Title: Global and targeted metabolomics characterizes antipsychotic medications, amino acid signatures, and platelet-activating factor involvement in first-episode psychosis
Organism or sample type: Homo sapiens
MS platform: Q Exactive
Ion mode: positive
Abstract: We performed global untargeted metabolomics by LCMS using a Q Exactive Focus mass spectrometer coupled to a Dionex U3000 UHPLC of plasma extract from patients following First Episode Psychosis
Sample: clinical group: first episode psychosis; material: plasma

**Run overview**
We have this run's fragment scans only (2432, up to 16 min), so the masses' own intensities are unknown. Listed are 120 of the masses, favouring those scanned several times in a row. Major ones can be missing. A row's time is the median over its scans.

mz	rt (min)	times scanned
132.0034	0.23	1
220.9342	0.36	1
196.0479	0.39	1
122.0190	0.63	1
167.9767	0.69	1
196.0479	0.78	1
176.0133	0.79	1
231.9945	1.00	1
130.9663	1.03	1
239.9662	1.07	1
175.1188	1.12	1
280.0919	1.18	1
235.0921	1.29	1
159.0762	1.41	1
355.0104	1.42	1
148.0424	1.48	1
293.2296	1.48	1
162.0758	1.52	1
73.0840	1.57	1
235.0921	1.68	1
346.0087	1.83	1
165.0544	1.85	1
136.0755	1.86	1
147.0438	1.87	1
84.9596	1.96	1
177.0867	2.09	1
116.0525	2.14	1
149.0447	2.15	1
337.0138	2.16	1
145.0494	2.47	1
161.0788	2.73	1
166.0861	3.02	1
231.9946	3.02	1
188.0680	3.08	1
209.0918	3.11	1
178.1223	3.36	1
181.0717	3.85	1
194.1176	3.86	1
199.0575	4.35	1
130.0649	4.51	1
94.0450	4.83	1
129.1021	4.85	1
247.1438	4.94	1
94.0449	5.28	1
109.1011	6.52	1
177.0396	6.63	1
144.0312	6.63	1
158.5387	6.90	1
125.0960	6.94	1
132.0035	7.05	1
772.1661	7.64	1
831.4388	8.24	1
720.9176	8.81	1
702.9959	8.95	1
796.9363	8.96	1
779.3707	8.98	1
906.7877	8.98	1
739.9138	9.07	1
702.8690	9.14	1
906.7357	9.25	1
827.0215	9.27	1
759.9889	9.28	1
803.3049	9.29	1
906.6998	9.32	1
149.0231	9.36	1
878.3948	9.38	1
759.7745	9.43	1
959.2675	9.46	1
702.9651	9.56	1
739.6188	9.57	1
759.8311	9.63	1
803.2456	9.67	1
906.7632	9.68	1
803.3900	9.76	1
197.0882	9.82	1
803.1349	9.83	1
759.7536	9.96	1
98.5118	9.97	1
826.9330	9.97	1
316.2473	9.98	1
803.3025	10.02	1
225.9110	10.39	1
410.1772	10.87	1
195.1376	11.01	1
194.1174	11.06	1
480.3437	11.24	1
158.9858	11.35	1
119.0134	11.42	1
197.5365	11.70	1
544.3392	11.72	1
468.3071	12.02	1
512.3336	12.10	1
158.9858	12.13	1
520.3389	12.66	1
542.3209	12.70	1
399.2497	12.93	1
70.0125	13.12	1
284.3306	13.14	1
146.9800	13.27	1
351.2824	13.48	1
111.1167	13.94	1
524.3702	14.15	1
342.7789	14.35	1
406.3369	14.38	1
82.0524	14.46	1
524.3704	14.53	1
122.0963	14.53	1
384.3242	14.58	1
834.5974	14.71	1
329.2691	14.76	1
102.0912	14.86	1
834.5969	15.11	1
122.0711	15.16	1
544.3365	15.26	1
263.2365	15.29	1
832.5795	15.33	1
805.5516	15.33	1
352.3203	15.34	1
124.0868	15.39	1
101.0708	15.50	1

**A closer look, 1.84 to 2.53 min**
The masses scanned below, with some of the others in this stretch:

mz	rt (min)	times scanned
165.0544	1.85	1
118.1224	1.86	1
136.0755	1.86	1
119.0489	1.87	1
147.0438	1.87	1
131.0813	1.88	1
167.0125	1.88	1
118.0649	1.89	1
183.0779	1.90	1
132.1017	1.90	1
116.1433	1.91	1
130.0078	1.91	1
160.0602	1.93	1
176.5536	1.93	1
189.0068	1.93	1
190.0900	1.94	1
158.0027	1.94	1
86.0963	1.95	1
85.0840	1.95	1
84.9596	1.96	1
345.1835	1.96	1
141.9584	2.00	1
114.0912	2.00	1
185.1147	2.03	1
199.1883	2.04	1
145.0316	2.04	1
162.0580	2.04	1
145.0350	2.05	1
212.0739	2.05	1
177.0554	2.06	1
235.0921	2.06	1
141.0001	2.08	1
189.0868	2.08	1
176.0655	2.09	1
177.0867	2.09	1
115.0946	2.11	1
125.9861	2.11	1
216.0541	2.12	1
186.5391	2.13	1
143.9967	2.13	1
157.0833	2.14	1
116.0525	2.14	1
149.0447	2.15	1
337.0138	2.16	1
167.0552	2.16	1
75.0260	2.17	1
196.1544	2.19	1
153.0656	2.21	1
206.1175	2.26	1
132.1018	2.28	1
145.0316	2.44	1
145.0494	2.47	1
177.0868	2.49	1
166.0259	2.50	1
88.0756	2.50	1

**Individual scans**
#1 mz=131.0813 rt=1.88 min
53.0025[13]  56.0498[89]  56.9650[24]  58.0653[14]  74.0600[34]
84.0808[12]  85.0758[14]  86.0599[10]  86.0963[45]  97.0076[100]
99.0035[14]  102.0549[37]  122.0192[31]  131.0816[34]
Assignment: Likely formula C5H10N2O2 ([M+H]+, ion C5H11N2O2+).

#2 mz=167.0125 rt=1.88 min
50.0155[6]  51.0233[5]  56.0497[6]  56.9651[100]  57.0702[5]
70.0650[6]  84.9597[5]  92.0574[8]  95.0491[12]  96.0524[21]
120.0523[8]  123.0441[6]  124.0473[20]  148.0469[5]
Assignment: Reads as inorganic or metal-containing ion. This scan alone may not settle the call.

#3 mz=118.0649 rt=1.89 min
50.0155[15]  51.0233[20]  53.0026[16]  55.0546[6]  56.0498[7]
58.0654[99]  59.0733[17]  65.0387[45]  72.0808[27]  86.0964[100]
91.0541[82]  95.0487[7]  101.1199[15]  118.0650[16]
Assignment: Ion formula C8H8N+; adduct and structure open.

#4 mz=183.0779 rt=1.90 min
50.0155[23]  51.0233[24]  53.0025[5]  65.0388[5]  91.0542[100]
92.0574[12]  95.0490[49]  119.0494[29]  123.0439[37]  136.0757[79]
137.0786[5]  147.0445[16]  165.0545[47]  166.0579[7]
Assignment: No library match. Formula: undetermined. Low-mass fragments fit 136.0757 C8H10NO+, 123.0439 C7H7O2+, 95.0490 C6H7O+, 91.0542 C7H7+, 51.0233 C4H3+. Possible markers: 136.0757 (tyrosine immonium), 91.0542 (benzyl or tropylium).

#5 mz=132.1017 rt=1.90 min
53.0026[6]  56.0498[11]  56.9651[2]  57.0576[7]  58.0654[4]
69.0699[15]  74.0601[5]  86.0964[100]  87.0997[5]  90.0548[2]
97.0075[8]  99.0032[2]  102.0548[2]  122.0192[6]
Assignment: [M+H]+ of C6H13NO2; probably Isoleucine, CCC(C)C(N)C(=O)O or a near isomer.
Peak formulas, by exact mass: 86.0964 = C5H12N+ loss of CH2O2 | 74.0601 = C3H8NO+ loss of C3H6O | 69.0699 = C5H9+ loss of CH5NO2 | 58.0654 = C3H8N+ loss of C3H6O2 | 56.0498 = C3H6N+ loss of C3H8O2 | 53.0026 = C3HO+

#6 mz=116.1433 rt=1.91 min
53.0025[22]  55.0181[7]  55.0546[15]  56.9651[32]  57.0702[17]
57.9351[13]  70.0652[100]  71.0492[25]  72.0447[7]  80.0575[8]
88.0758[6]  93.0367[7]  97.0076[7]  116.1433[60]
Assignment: Tentative composition C7H18N+.

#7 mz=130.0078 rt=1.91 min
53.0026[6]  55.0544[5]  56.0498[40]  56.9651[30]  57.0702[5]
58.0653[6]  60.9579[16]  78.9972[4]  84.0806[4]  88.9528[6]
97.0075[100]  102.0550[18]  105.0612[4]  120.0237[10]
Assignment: Reads as inorganic or metal-containing ion. This scan alone may not settle the call.

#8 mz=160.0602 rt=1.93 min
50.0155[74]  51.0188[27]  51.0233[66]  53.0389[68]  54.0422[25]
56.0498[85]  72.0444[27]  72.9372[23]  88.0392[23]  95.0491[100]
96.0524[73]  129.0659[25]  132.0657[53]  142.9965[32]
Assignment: Ion formula C6H10NO4+; adduct and structure open.
Peak formulas, by exact mass: 132.0657 = C5H10NO3+ loss of CO | 88.0392 = C3H6NO2+ loss of C3H4O2 | 72.0444 = C3H6NO+ loss of C3H4O3 | 56.0498 = C3H6N+ loss of C3H4O4 | 53.0389 = C4H5+ loss of C2H5NO4 | 51.0233 = C4H3+ loss of C2H7NO4 | 50.0155 = C4H2+•
Possible structures (probability): 2-(2-oxomorpholin-4-yl)acetic acid, O=C(O)CN1CCOC(=O)C1 as [M+H]+: 6% | N-(2-hydroxyethyl)iminodiacetic acid, O=C(O)CN(CCO)CC(=O)O as [M+H-H2O]+: 5% | none of these: 89%

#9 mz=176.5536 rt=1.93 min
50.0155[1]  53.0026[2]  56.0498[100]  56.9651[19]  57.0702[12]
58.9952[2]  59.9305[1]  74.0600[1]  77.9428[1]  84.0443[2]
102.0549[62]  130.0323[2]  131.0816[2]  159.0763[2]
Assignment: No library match. Formula: undetermined.

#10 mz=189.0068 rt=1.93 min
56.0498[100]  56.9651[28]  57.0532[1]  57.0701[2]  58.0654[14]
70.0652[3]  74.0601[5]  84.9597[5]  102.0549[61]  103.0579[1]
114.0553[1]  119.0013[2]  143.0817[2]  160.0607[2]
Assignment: Likely calcium adduct ion: CaC5H9O5+. This scan alone may not settle the call.

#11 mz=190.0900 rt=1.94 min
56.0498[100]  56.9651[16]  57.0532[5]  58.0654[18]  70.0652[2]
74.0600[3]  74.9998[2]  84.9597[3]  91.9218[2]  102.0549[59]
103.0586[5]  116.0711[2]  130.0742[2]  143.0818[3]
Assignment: Likely formula C7H12N2O4 ([M+H]+, ion C7H13N2O4+). What was isolated is the M+1 isotope of that ion.

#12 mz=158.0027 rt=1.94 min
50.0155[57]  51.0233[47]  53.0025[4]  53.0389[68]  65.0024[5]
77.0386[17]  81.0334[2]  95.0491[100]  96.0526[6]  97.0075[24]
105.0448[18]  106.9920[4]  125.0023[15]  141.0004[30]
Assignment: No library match. Formula: undetermined.

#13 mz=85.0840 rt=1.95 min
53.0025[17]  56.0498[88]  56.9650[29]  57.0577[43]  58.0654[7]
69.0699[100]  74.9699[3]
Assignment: Tentative composition C5H10N+. What was isolated is the M+1 isotope of that ion.

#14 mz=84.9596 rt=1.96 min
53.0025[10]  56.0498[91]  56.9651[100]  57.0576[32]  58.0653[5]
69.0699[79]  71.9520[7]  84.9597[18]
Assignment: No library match. Formula: undetermined. Neutral losses: CO to 56.9651.

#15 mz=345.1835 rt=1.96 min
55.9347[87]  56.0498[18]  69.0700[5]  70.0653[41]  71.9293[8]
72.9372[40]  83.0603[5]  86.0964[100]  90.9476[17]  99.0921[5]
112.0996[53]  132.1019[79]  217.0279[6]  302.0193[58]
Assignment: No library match. Formula: undetermined. Low-mass fragments fit 132.1019 C6H14NO2+, 86.0964 C5H12N+, 70.0653 C4H8N+, 69.0700 C5H9+, 56.0498 C3H6N+. Possible markers: 86.0964 (leucine or isoleucine immonium), 70.0653 (proline immonium).

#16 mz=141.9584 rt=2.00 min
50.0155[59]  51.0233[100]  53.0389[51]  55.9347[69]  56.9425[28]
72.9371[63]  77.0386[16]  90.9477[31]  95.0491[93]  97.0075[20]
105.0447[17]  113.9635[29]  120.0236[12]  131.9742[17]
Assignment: Likely iron adduct ion: FeC3H4NO2+.

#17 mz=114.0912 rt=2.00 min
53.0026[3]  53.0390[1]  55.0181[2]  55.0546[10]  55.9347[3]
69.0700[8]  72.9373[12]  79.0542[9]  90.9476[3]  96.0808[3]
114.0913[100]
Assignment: Ion formula C6H12NO+; adduct and structure open.
Peak formulas, by exact mass: 114.0913 = C6H12NO+ precursor | 96.0808 = C6H10N+ loss of H2O | 79.0542 = C6H7+ loss of H2O + NH3 | 69.0700 = C5H9+ loss of CH3NO | 55.0546 = C4H7+ loss of C2H5NO | 55.0181 = C3H3O+ loss of C3H9N | 53.0390 = C4H5+ loss of C2H7NO | 53.0026 = C3HO+

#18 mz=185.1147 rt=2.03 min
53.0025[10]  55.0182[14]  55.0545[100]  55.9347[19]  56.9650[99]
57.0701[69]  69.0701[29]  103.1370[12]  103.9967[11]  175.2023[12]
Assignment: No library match. Formula: undetermined. Low-mass fragments fit 57.0701 C4H9+.

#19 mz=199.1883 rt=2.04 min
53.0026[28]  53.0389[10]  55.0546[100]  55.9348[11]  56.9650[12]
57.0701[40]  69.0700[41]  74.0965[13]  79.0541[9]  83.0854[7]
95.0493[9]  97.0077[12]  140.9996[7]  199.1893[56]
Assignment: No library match. Formula: undetermined. Low-mass fragments fit 74.0965 C4H12N+.

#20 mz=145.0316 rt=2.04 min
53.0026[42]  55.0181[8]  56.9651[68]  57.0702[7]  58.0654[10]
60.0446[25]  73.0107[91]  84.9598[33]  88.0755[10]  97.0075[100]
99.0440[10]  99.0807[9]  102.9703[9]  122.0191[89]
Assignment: Ion formula C6H9O2S+; adduct and structure open. This ion alone may not settle the call. Much of the strong signal is not assigned to this ion.

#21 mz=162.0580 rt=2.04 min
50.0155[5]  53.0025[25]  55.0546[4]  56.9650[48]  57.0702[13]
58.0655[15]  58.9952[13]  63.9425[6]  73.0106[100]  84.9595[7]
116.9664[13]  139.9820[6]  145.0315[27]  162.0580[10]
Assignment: Likely S-allyl-L-cysteine, C=CCSCC(N)C(=O)O (C6H11NO2S, [M+H]+).
Peak formulas, by exact mass: 162.0580 = C6H12NO2S+ precursor | 145.0315 = C6H9O2S+ loss of NH3 | 73.0106 = C3H5S+ loss of C3H7NO2 | 58.9952 = C2H3S+ loss of C4H9NO2 | 58.0655 = C3H8N+ loss of C3H4O2S | 57.0702 = C4H9+ loss of C2H3NO2S | 55.0546 = C4H7+ loss of C2H5NO2S | 53.0025 = C3HO+
Possible structures for C6H11NO2S [M+H]+ (probability): S-allyl-L-cysteine, C=CCSCC(N)C(=O)O: 71% | 2-amino-3-prop-1-en-2-ylsulfanylpropanoic acid, C=C(C)SCC(N)C(=O)O: 3% | none of these: 26%

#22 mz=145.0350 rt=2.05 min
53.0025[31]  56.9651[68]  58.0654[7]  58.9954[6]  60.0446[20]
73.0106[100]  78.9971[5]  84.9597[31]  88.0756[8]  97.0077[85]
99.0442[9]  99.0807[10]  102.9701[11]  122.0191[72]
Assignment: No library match. Formula: undetermined.

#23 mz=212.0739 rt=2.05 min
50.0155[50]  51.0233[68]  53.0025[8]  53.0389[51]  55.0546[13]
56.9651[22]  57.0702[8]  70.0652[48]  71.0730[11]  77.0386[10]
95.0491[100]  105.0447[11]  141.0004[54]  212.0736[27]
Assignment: Tentative composition C10H14NO2S+.
Peak formulas, by exact mass: 212.0736 = C10H14NO2S+ precursor | 141.0004 = C6H5O2S+ loss of C4H9N | 95.0491 = C6H7O+ loss of C4H7NOS | 77.0386 = C6H5+ loss of C4H9NO2S | 70.0652 = C4H8N+ loss of C6H6O2S | 57.0702 = C4H9+ loss of C6H5NO2S | 55.0546 = C4H7+ loss of C6H7NO2S | 53.0389 = C4H5+ loss of C6H9NO2S | 53.0025 = C3HO+ loss of C7H13NOS | 51.0233 = C4H3+ loss of C6H11NO2S | 50.0155 = C4H2+•
Possible structures for C10H13NO2S [M+H]+ (probability): 1-(benzenesulfonyl)pyrrolidine, O=S(=O)(c1ccccc1)N1CCCC1: 44% | none of these: 56%

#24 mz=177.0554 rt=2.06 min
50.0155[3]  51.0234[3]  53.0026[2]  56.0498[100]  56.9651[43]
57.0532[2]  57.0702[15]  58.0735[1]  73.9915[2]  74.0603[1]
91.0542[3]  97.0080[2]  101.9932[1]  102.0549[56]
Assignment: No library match. Formula: undetermined. Low-mass fragments fit 102.0549 C4H8NO2+, 56.0498 C3H6N+.

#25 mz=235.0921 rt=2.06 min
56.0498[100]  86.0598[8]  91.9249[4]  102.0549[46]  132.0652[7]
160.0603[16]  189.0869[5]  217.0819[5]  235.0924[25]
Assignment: [M+H]+ of C8H14N2O6; best candidate, uncertain: Ethylenediaminetriacetic acid, O=C(O)CNCCN(CC(=O)O)CC(=O)O.
Peak formulas, by exact mass: 235.0924 = C8H15N2O6+ precursor | 217.0819 = C8H13N2O5+ loss of H2O | 189.0869 = C7H13N2O4+ loss of CH2O2 | 160.0603 = C6H10NO4+ loss of C2H5NO2 | 132.0652 = C5H10NO3+ loss of C3H5NO3 | 102.0549 = C4H8NO2+ loss of C4H7NO4 | 86.0598 = C4H8NO+ loss of C4H7NO5 | 56.0498 = C3H6N+ loss of C5H9NO6
Possible structures for C8H14N2O6 [M+H]+ (probability): Ethylenediaminetriacetic acid, O=C(O)CNCCN(CC(=O)O)CC(=O)O: 69% | none of these: 31%

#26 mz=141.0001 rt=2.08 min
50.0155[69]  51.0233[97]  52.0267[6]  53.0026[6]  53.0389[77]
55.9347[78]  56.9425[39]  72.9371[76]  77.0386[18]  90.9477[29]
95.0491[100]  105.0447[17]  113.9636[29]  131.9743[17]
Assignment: Ion formula C6H5O2S+; adduct and structure open. Much of the strong signal is not assigned to this ion.

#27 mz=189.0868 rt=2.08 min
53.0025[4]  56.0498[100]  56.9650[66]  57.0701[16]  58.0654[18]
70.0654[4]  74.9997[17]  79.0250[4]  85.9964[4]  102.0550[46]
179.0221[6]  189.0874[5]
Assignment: Likely formula C7H12N2O4 ([M+H]+, ion C7H13N2O4+). This scan alone may not settle the call.
Peak formulas, by exact mass: 189.0874 = C7H13N2O4+ precursor | 102.0550 = C4H8NO2+ loss of C3H5NO2 | 58.0654 = C3H8N+ loss of C4H5NO4 | 57.0701 = C4H9+ loss of C3H4N2O4 | 56.0498 = C3H6N+ loss of C4H7NO4 | 53.0025 = C3HO+ loss of C4H12N2O3
Possible structures for C7H12N2O4 [M+H]+ (probability): 2-[3-(carboxymethyl)imidazolidin-1-yl]acetic acid, O=C(O)CN1CCN(CC(=O)O)C1: 25% | none of these: 75%

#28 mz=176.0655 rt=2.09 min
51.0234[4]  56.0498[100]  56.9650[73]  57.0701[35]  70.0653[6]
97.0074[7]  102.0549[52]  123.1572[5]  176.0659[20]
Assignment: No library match. Formula: undetermined. Low-mass fragments fit 102.0549 C4H8NO2+.

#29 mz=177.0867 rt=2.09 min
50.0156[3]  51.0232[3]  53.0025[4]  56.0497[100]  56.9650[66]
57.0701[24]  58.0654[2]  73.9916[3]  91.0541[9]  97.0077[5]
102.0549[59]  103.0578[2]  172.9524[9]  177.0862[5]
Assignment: [M+H]+ of C6H12N2O4; best candidate, uncertain: Ethylenediaminediacetic acid, O=C(O)CNCCNCC(=O)O. Class: Carboxylic acids and derivatives.
Peak formulas, by exact mass: 177.0862 = C6H13N2O4+ precursor | 102.0549 = C4H8NO2+ loss of C2H5NO2 | 57.0701 = C4H9+ loss of C2H4N2O4 | 56.0497 = C3H6N+ loss of C3H7NO4 | 53.0025 = C3HO+
Possible structures for C6H12N2O4 [M+H]+ (probability): Ethylenediaminediacetic acid, O=C(O)CNCCNCC(=O)O: 60% | none of these: 40%

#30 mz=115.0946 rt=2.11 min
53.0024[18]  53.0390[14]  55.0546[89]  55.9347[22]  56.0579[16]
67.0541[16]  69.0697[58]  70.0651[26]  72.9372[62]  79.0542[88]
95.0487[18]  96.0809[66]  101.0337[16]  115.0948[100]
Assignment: [M+H]+ of C6H11NO; best candidate, uncertain: Caprolactam, OC1=NCCCCC1. What was isolated is the M+1 isotope of that ion.

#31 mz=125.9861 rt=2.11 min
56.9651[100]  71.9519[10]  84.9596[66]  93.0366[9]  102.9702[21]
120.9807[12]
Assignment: Reads as inorganic or metal-containing ion.

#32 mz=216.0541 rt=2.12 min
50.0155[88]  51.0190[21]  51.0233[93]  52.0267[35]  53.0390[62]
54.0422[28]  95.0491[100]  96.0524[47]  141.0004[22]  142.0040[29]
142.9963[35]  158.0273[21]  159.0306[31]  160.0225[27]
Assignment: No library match. Formula: undetermined. Low-mass fragments fit 95.0491 C6H7O+, 53.0390 C4H5+, 51.0233 C4H3+.

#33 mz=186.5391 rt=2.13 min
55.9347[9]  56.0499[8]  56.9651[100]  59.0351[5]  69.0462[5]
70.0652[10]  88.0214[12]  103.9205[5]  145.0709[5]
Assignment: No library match. Formula: undetermined.

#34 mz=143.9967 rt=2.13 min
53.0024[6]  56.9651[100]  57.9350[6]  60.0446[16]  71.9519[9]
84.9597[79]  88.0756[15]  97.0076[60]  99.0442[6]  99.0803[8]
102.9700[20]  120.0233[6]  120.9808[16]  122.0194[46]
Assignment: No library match. Formula: undetermined.

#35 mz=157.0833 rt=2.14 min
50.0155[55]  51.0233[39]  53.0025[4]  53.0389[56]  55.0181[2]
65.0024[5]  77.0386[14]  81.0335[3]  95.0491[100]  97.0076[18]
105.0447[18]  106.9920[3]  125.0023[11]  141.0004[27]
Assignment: Tentative composition C6H14NaO3+. This spectrum alone may not be enough to confirm it.

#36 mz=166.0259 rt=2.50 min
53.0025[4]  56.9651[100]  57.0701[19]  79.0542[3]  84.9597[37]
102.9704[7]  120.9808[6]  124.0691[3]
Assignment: Tentative composition C6H9KNO2+. This ion alone may not settle the call. Much of the strong signal is not assigned to this ion.

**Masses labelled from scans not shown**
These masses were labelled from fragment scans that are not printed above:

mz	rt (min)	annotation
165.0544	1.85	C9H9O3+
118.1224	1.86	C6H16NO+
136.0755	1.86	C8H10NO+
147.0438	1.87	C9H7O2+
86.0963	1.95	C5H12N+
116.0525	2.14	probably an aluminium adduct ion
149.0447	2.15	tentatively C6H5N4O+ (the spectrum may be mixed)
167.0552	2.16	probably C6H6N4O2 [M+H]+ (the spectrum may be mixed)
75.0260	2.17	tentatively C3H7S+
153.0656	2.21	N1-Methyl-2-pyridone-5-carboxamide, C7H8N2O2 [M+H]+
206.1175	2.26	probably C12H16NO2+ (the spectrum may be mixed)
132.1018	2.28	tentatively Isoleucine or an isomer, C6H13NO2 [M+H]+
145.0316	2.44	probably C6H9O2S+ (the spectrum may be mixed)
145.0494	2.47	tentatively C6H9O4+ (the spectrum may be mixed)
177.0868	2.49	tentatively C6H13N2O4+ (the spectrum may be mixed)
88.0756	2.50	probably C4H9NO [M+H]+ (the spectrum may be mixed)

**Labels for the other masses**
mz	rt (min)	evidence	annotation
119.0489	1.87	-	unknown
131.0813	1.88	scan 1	probably C5H10N2O2 [M+H]+
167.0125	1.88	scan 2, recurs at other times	probably an inorganic or metal-containing ion (perhaps background, or a peak's tail)
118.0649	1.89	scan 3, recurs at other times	probably C8H8N+ (perhaps background, or a peak's tail)
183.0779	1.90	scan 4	unknown
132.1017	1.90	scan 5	likely Isoleucine or an isomer, C6H13NO2 [M+H]+
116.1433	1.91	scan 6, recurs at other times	tentatively C7H18N+ (perhaps background, or a peak's tail)
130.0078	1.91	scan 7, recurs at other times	probably an inorganic or metal-containing ion (perhaps background, or a peak's tail)
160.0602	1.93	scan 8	C6H10NO4+
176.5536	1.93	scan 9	unknown
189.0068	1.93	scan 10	probably a calcium adduct ion
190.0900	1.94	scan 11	perhaps an isotope peak of C7H13N2O4+
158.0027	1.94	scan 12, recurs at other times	unknown (perhaps background, or a peak's tail)
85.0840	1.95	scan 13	perhaps an isotope peak of C5H10N+
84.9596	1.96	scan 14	unknown
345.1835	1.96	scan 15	unknown
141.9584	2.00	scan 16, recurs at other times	probably an iron adduct ion (perhaps background, or a peak's tail)
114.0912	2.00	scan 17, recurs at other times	C6H12NO+ (perhaps background, or a peak's tail)
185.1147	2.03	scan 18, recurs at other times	unknown (perhaps background, or a peak's tail)
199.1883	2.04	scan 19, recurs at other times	unknown (perhaps background, or a peak's tail)
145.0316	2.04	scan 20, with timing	probably [M+H-NH3]+ of the molecule that gives 162.0580 (likely S-allyl-L-cysteine)
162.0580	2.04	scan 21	likely S-allyl-L-cysteine, C6H11NO2S [M+H]+
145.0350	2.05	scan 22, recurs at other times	unknown (perhaps background, or a peak's tail)
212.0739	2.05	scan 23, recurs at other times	tentatively C10H14NO2S+ (perhaps background, or a peak's tail)
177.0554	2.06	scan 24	unknown
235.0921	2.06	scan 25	tentatively Ethylenediaminetriacetic acid, C8H14N2O6 [M+H]+
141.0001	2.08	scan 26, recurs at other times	probably C6H5O2S+ (the spectrum may be mixed) (perhaps background, or a peak's tail)
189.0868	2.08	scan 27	probably C7H12N2O4 [M+H]+
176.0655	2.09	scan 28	unknown
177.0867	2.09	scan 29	tentatively Ethylenediaminediacetic acid, C6H12N2O4 [M+H]+
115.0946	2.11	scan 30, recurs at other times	perhaps an isotope peak of C6H12NO+ (perhaps background, or a peak's tail)
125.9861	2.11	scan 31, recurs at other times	probably an inorganic or metal-containing ion (perhaps background, or a peak's tail)
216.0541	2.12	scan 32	unknown
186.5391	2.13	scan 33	unknown
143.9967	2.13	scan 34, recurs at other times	unknown (perhaps background, or a peak's tail)
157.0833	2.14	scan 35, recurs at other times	tentatively C6H14NaO3+ (perhaps background, or a peak's tail)
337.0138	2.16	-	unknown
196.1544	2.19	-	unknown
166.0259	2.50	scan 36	tentatively C6H9KNO2+ (the spectrum may be mixed)

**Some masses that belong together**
- At 2.04 min, 2 masses probably come from one molecule, likely S-allyl-L-cysteine (C6H11NO2S): 162.0580 [M+H]+ and 145.0316 [M+H-NH3]+.